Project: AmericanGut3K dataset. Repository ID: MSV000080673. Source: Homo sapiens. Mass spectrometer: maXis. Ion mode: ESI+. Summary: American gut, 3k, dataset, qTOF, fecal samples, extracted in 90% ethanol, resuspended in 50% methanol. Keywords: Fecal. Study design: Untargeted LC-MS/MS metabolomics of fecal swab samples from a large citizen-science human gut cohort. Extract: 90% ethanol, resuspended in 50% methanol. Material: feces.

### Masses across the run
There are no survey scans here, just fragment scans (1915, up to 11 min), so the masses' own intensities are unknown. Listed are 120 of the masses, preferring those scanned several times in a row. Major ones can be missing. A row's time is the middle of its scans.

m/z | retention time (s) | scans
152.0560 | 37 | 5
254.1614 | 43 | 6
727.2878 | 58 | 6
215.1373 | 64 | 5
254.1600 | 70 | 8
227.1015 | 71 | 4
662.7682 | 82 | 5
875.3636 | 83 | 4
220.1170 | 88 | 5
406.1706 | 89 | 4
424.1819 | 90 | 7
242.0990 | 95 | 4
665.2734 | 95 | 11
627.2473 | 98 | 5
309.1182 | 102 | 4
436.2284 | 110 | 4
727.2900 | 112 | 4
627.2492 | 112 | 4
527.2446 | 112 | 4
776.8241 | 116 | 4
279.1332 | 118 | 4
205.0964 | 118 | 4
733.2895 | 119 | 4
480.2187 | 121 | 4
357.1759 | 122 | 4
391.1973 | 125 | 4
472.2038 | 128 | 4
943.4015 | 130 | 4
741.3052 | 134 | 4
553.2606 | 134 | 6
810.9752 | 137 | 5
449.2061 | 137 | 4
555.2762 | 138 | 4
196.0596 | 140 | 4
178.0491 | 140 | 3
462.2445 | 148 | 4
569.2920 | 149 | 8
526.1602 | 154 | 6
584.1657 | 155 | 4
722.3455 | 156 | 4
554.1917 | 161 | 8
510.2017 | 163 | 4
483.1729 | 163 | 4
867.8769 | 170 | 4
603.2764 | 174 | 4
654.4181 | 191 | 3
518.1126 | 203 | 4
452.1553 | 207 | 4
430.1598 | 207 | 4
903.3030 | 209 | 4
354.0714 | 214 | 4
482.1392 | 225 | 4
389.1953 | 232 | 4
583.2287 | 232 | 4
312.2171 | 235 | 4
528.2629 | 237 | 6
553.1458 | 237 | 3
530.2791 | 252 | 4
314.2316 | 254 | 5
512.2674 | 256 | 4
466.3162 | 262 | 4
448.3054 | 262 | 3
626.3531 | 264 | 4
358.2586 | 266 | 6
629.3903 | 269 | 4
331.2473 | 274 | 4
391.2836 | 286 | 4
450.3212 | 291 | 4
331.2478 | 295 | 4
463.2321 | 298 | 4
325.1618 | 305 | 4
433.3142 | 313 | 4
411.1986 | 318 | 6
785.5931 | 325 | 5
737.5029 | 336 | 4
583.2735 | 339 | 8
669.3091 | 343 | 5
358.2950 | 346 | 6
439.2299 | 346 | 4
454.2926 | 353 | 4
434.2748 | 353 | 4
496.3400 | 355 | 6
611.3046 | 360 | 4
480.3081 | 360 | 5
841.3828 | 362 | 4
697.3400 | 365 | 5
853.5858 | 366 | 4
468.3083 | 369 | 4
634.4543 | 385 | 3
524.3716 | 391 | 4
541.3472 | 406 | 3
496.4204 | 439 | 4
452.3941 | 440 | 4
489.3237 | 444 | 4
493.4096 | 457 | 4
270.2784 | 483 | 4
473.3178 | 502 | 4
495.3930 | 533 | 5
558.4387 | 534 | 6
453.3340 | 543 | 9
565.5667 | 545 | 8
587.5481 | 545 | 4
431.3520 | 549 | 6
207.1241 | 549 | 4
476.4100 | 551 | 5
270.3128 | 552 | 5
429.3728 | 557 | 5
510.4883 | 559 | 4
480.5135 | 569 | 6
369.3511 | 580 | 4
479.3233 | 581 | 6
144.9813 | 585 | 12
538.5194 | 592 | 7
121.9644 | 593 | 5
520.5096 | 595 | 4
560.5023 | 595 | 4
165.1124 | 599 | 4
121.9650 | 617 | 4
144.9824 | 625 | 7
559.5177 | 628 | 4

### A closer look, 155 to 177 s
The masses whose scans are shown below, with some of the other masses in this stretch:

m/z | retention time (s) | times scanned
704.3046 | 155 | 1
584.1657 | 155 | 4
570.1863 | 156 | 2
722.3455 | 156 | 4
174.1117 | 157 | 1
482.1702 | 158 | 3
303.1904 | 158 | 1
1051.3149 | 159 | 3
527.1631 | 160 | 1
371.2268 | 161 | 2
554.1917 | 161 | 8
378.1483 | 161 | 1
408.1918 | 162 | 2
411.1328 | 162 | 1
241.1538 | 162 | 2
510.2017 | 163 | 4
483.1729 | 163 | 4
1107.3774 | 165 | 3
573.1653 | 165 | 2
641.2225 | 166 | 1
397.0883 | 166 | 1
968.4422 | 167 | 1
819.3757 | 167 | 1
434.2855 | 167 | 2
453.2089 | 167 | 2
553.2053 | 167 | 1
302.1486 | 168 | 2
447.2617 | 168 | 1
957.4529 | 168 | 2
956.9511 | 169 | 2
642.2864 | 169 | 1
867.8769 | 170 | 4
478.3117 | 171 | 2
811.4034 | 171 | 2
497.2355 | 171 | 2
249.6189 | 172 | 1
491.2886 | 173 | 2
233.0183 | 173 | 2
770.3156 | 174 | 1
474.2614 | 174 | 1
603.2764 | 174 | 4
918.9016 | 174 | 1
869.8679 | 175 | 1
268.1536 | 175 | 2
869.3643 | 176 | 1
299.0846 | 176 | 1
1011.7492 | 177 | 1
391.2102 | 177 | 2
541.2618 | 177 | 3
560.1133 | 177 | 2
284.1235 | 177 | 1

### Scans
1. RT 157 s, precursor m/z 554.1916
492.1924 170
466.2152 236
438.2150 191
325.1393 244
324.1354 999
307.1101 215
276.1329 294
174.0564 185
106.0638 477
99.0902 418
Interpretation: C23H32N5O9S+; most likely C23H31N5O9S as [M+H]+. No structure assigned. (p = 0.80). Likely class: Carboxylic acids and derivatives.
Ranked candidates for C23H31N5O9S [M+H]+:
  CCN(CCNC(=O)NC(C(=O)NC(C(=O)O)C1NC(C(=O)O)C(C)(C)S1)c1ccccc1)C(=O)C(=O)O (0.28)
  other (0.72)
Assigned peaks:
  99.0902 = C5H11N2+
  106.0638 = C7H8N+
  174.0564 = C7H12NO2S+
  276.1329 = C14H18N3O3+
  438.2150 = C20H32N5O4S+
  466.2152 = C22H32N3O8+ (loss of CN2OS)
  492.1924 = C23H30N3O9+ (loss of H2N2S)

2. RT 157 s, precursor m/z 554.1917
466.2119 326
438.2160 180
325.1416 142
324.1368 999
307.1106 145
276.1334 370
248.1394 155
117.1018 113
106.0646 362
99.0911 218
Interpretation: C23H32N5O9S+; most likely C23H31N5O9S as [M+H]+. No structure assigned. (p = 0.81). Likely class: Carboxylic acids and derivatives.
Ranked candidates for C23H31N5O9S [M+H]+:
  CCN(CCNC(=O)NC(C(=O)NC(C(=O)O)C1NC(C(=O)O)C(C)(C)S1)c1ccccc1)C(=O)C(=O)O (0.28)
  other (0.72)
Assigned peaks:
  99.0911 = C5H11N2+
  106.0646 = C7H8N+
  117.1018 = C5H13N2O+
  438.2160 = C20H32N5O4S+

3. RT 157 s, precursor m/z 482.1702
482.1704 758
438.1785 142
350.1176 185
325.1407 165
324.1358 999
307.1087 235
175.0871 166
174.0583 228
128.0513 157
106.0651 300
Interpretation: C20H28N5O7S+; most likely C20H27N5O7S as [M+H]+. No structure assigned. (p = 0.78).
Assigned peaks:
  106.0651 = C7H8N+
  128.0513 = C6H10NS+
  174.0583 = C7H12NO2S+
  307.1087 = C15H19N2O3S+
  324.1358 = C15H22N3O3S+
  438.1785 = C19H28N5O5S+ (loss of CO2)
  482.1704 = C20H28N5O7S+ (precursor)

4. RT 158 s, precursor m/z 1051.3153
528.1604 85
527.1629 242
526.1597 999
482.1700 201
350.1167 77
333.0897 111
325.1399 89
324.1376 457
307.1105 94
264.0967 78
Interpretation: Best ion formula, uncertain: C42H55N10O18S2+. Much of the strong signal is not assigned to this ion.

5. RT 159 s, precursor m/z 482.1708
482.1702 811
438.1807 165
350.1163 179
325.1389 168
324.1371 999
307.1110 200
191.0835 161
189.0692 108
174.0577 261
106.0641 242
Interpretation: C20H28N5O7S+; most likely C20H27N5O7S as [M+H]+. No structure assigned. (p = 0.79).
Assigned peaks:
  106.0641 = C7H8N+
  174.0577 = C7H12NO2S+
  350.1163 = C16H20N3O4S+
  438.1807 = C19H28N5O5S+ (loss of CO2)
  482.1702 = C20H28N5O7S+ (precursor)

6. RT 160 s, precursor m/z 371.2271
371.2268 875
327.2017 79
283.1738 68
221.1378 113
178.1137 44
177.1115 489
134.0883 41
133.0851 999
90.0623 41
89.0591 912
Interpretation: Octaethylene glycol, OCCOCCOCCOCCOCCOCCOCCOCCO; C16H34O9, [M+H]+. No standard was run. (p = 0.91). Likely class: Organooxygen compounds.
Ranked candidates for C16H34O9 [M+H]+:
  Octaethylene glycol, OCCOCCOCCOCCOCCOCCOCCOCCO (0.91)
  other (0.09)
Assigned peaks:
  89.0591 = C4H9O2+ (piece *CCOCCO)
  133.0851 = C6H13O3+ (piece *CCOCCOCCO)
  177.1115 = C8H17O4+ (piece *CCOCCOCCOCCO)
  221.1378 = C10H21O5+ (piece *CCOCCOCCOCCOCCO)
  283.1738 = C12H27O7+ (piece *OCCOCCOCCOCCOCCOCCO)
  371.2268 = C16H35O9+ (precursor)

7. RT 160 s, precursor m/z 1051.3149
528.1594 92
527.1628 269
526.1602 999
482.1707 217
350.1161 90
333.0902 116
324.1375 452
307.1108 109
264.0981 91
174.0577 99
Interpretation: Best ion formula, uncertain: C42H55N10O18S2+. Much of the strong signal is not assigned to this ion.

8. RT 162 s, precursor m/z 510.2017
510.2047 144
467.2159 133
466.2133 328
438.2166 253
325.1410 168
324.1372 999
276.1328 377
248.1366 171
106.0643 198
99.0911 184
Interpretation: Best ion formula, uncertain: C22H32N5O7S+. (p = 0.56).
Assigned peaks:
  99.0911 = C5H11N2+
  106.0643 = C7H8N+
  248.1366 = C13H18N3O2+
  276.1328 = C14H18N3O3+
  438.2166 = C20H32N5O4S+ (loss of C2O3)

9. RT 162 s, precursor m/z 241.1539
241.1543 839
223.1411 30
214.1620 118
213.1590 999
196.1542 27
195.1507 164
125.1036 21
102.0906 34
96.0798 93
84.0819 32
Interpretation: Best ion formula, uncertain: C12H21N2O3+. (p = 0.51).
Assigned peaks:
  96.0798 = C6H10N+
  213.1590 = C11H21N2O2+ (loss of CO)
  241.1543 = C12H21N2O3+ (precursor)

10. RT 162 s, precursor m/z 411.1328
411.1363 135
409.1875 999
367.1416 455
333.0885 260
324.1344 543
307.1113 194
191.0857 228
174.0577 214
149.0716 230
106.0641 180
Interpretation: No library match. Formula: undetermined. Mass differences fit CO2 to 367.1416. Low-mass fragments fit 106.0641 C7H8N+.

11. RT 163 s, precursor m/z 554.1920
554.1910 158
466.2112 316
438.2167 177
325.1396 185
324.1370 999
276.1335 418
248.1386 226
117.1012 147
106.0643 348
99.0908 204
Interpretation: C23H32N5O9S+; most likely C23H31N5O9S as [M+H]+. No structure assigned. (p = 0.81). Likely class: Carboxylic acids and derivatives.
Ranked candidates for C23H31N5O9S [M+H]+:
  CCN(CCNC(=O)NC(C(=O)NC(C(=O)O)C1NC(C(=O)O)C(C)(C)S1)c1ccccc1)C(=O)C(=O)O (0.28)
  other (0.72)
Assigned peaks:
  99.0908 = C5H11N2+
  106.0643 = C7H8N+
  117.1012 = C5H13N2O+
  248.1386 = C13H18N3O2+
  554.1910 = C23H32N5O9S+ (precursor)

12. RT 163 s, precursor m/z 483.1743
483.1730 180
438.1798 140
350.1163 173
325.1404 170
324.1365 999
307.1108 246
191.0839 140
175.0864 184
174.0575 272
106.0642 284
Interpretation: Best ion formula, uncertain: C20H28N5O7S+. The selected precursor is its M+1 isotope peak. (p = 0.70)

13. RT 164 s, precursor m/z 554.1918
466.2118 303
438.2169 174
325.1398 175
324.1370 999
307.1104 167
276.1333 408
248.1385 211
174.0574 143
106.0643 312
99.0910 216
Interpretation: C23H32N5O9S+; most likely C23H31N5O9S as [M+H]+. No structure assigned. (p = 0.81). Likely class: Carboxylic acids and derivatives.
Ranked candidates for C23H31N5O9S [M+H]+:
  CCN(CCNC(=O)NC(C(=O)NC(C(=O)O)C1NC(C(=O)O)C(C)(C)S1)c1ccccc1)C(=O)C(=O)O (0.28)
  other (0.72)
Assigned peaks:
  99.0910 = C5H11N2+
  106.0643 = C7H8N+
  174.0574 = C7H12NO2S+
  248.1385 = C13H18N3O2+
  276.1333 = C14H18N3O3+

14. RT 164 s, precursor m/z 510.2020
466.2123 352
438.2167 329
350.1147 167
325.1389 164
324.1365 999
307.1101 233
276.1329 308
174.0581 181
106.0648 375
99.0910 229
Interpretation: Best ion formula, uncertain: C22H32N5O7S+. (p = 0.56).
Assigned peaks:
  99.0910 = C5H11N2+
  106.0648 = C7H8N+
  174.0581 = C7H12NO2S+
  276.1329 = C14H18N3O3+
  307.1101 = C15H19N2O3S+
  324.1365 = C15H22N3O3S+
  350.1147 = C16H20N3O4S+

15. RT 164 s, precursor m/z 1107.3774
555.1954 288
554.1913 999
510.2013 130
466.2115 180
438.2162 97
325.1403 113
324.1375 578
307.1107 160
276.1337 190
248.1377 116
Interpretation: Appears at about the same time as scan 1, and the two masses fit one molecule, C23H31N5O9S, as [M+H]+ there and [2M+H]+ here. The ion is then C46H63N10O18S2+.

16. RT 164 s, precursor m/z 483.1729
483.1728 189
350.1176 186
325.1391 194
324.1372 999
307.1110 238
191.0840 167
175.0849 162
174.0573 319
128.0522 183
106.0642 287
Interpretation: Best ion formula, uncertain: C20H28N5O7S+. The selected precursor is its M+1 isotope peak. (p = 0.70)

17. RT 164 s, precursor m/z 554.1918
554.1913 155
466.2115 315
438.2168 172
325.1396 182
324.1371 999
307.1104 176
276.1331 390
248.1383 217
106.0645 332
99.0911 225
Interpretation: C23H32N5O9S+; most likely C23H31N5O9S as [M+H]+. No structure assigned. (p = 0.81). Likely class: Carboxylic acids and derivatives.
Ranked candidates for C23H31N5O9S [M+H]+:
  CCN(CCNC(=O)NC(C(=O)NC(C(=O)O)C1NC(C(=O)O)C(C)(C)S1)c1ccccc1)C(=O)C(=O)O (0.28)
  other (0.72)
Assigned peaks:
  99.0911 = C5H11N2+
  106.0645 = C7H8N+
  248.1383 = C13H18N3O2+
  276.1331 = C14H18N3O3+
  554.1913 = C23H32N5O9S+ (precursor)

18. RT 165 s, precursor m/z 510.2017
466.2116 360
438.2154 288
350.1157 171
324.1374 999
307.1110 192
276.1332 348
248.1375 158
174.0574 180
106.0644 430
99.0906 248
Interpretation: Best ion formula, uncertain: C22H32N5O7S+. (p = 0.56).
Assigned peaks:
  99.0906 = C5H11N2+
  106.0644 = C7H8N+
  174.0574 = C7H12NO2S+
  248.1375 = C13H18N3O2+
  276.1332 = C14H18N3O3+
  438.2154 = C20H32N5O4S+ (loss of C2O3)
  466.2116 = C21H32N5O5S+ (loss of CO2)

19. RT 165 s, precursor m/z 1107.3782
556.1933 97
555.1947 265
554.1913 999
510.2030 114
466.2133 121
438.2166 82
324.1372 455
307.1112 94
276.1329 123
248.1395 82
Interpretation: Appears at about the same time as scan 1, and the two masses fit one molecule, C23H31N5O9S, as [M+H]+ there and [2M+H]+ here. That would make the ion C46H63N10O18S2+.

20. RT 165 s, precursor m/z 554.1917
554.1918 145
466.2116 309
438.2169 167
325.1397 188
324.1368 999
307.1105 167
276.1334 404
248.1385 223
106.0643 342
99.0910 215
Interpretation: C23H32N5O9S+; most likely C23H31N5O9S as [M+H]+. No structure assigned. (p = 0.81). Likely class: Carboxylic acids and derivatives.
Ranked candidates for C23H31N5O9S [M+H]+:
  CCN(CCNC(=O)NC(C(=O)NC(C(=O)O)C1NC(C(=O)O)C(C)(C)S1)c1ccccc1)C(=O)C(=O)O (0.28)
  other (0.72)
Assigned peaks:
  99.0910 = C5H11N2+
  106.0643 = C7H8N+
  248.1385 = C13H18N3O2+
  554.1918 = C23H32N5O9S+ (precursor)

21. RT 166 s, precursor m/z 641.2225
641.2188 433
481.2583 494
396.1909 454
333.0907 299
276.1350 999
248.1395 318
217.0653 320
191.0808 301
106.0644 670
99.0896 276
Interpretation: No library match. Formula: undetermined. Low-mass fragments fit 106.0644 C7H8N+.

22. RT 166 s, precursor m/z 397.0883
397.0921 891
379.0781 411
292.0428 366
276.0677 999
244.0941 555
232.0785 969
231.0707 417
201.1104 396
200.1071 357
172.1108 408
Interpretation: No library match. Candidate ion formulas, none certain: C17H21N2O5S2+ 0.26. Low-mass fragments fit 172.1108 C12H14N+.

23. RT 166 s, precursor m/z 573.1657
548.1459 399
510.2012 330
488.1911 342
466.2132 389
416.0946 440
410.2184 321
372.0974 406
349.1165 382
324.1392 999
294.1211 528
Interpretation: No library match. Formula: undetermined.

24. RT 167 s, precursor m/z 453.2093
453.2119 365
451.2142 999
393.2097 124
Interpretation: Best ion formula, uncertain: C24H31F2O6+. A better scan would help confirm this. Much of the strong signal is not assigned to this ion.

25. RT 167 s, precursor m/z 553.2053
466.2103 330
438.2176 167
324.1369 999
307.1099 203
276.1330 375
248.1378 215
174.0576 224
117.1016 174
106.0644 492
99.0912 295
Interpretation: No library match. Formula: undetermined. Low-mass fragments fit 117.1016 C5H13N2O+, 106.0644 C7H8N+, 99.0912 C5H11N2+.

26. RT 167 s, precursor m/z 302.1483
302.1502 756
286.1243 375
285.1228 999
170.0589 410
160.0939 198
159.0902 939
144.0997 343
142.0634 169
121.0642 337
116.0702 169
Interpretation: trp-pro, NC(Cc1c[nH]c2ccccc12)C(=O)N1CCCC1C(=O)O or a close isomer (C16H19N3O3, [M+H]+). (p = 0.98). Likely class: Carboxylic acids and derivatives.
Assigned peaks:
  116.0702 = C5H10NO2+
  121.0642 = C8H9O+
  142.0634 = C10H8N+
  144.0997 = C7H14NO2+
  159.0902 = C10H11N2+
  170.0589 = C11H8NO+
  285.1228 = C16H17N2O3+ (loss of NH3)
  302.1502 = C16H20N3O3+ (precursor)

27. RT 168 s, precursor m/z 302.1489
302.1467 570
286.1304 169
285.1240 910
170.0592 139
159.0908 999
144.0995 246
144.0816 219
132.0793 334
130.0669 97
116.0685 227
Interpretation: [M+H]+ of C16H19N3O3; probably trp-pro, NC(Cc1c[nH]c2ccccc12)C(=O)N1CCCC1C(=O)O or a near isomer. (p = 0.79). Likely class: Carboxylic acids and derivatives.
Assigned peaks:
  116.0685 = C5H10NO2+
  132.0793 = C9H10N+
  159.0908 = C10H11N2+
  170.0592 = C11H8NO+
  286.1304 = C16H18N2O3+•
  302.1467 = C16H20N3O3+ (precursor)

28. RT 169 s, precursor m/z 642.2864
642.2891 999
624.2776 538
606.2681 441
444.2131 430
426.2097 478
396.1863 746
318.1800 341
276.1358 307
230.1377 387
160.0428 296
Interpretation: Formula C33H38F3N5O5 ([M+H]+), rings plus double bonds: 16. No structure assigned.
Assigned peaks:
  606.2681 = C33H35F3N5O3+ (loss of 2 H2O)
  624.2776 = C33H37F3N5O4+ (loss of H2O)
  642.2891 = C33H39F3N5O5+ (precursor)

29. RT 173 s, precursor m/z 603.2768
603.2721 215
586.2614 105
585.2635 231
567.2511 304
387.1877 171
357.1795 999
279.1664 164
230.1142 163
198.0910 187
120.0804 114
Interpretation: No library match. Formula: undetermined. Mass differences fit H2O to 585.2635, 2 H2O to 567.2511, C12H20O10 to 279.1664. Low-mass fragments fit 120.0804 C8H10N+.

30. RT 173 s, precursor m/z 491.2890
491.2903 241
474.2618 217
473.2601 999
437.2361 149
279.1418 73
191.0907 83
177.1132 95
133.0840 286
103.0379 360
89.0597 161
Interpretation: Best ion formula, uncertain: C28H44O5P+. The call may need more than this one scan.

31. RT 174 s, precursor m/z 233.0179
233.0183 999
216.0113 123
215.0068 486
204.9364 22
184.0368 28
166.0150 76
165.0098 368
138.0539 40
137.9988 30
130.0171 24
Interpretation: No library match. Candidate ion formulas, none certain: C11H6FN2OS+ 0.34. Mass differences fit H2O to 215.0068.

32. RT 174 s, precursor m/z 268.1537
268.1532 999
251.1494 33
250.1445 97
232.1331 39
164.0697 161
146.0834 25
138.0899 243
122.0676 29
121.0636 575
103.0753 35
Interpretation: C14H22NO4+; most likely C14H21NO4 as [M+H]+. No structure assigned. (p = 0.96). Likely class: Phenols.
Ranked candidates for C14H21NO4 [M+H]+:
  CC(C)(CO)C(O)C(=O)NCCc1ccc(O)cc1 (in silico) (0.22)
  other (0.78)
Assigned peaks:
  103.0753 = C5H11O2+
  121.0636 = C8H9O+
  138.0899 = C8H12NO+
  164.0697 = C9H10NO2+
  232.1331 = C14H18NO2+ (loss of 2 H2O)
  268.1532 = C14H22NO4+ (precursor)

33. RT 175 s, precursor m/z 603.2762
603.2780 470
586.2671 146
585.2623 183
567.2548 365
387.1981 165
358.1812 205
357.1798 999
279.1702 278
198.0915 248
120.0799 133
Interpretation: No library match. Candidate ion formulas, none certain: C37H36FN4O3+ 0.10. Mass differences fit H2O to 585.2623, C12H20O10 to 279.1702. Low-mass fragments fit 120.0799 C8H10N+.

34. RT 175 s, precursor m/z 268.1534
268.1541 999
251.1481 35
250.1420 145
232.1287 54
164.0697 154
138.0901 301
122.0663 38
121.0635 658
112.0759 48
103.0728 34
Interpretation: C14H22NO4+; most likely C14H21NO4 as [M+H]+. No structure assigned. (p = 0.95). Likely class: Phenols.
Ranked candidates for C14H21NO4 [M+H]+:
  CC(C)(CO)C(O)C(=O)NCCc1ccc(O)cc1 (in silico) (0.22)
  other (0.78)
Assigned peaks:
  112.0759 = C6H10NO+
  121.0635 = C8H9O+
  138.0901 = C8H12NO+
  164.0697 = C9H10NO2+
  250.1420 = C14H20NO3+ (loss of H2O)
  268.1541 = C14H22NO4+ (precursor)

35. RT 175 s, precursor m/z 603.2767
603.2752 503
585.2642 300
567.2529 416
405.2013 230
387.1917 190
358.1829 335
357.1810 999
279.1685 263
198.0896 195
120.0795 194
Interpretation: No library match. Formula: undetermined. Mass differences fit H2O to 585.2642, 2 H2O to 567.2529, C12H20O10 to 279.1685. Low-mass fragments fit 120.0795 C8H10N+. Possible markers: 120.0795 (phenylalanine immonium).

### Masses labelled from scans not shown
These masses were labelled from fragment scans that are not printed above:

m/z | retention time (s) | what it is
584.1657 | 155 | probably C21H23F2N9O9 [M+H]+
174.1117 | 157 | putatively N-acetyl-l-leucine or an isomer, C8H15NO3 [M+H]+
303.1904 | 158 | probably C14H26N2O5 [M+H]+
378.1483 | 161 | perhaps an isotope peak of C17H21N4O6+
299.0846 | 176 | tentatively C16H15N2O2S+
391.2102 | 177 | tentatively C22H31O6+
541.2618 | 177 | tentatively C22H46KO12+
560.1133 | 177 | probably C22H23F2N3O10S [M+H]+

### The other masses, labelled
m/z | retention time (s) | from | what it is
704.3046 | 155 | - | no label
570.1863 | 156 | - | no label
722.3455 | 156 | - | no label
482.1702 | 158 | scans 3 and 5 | probably C20H27N5O7S [M+H]+
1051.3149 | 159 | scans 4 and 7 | tentatively C42H55N10O18S2+ (the spectrum may be mixed)
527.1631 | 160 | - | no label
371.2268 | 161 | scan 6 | Octaethylene glycol, C16H34O9 [M+H]+, usually a lab contaminant
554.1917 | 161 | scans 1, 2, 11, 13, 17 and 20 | probably C23H31N5O9S [M+H]+
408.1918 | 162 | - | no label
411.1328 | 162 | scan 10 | no label
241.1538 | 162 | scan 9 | tentatively C12H21N2O3+
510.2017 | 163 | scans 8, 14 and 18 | tentatively C22H32N5O7S+
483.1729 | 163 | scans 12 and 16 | perhaps an isotope peak of C20H28N5O7S+
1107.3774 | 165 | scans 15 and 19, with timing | probably [2M+H]+ of the molecule that gives 554.1917 (C23H31N5O9S)
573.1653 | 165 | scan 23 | no label
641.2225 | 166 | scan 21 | no label
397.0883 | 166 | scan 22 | no label
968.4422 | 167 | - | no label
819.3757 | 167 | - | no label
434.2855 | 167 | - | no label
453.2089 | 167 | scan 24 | tentatively C24H31F2O6+ (the spectrum may be mixed)
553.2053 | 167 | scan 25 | no label
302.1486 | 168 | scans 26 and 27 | trp-pro or an isomer, C16H19N3O3 [M+H]+
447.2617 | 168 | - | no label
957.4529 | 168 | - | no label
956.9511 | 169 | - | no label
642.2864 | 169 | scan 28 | probably C33H38F3N5O5 [M+H]+
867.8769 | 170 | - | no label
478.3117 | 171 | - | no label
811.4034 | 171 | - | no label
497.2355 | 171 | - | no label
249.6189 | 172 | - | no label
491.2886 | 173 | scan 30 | tentatively C28H44O5P+
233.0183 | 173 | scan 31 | no label
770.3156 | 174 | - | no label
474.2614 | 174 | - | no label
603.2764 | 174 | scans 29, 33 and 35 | no label
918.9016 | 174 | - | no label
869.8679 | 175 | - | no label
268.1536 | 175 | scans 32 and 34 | probably C14H21NO4 [M+H]+
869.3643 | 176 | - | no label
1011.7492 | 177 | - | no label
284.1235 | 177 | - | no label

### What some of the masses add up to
- At 161 s, 2 masses probably come from one molecule, C23H31N5O9S: 554.1917 [M+H]+ and 1107.3774 [2M+H]+.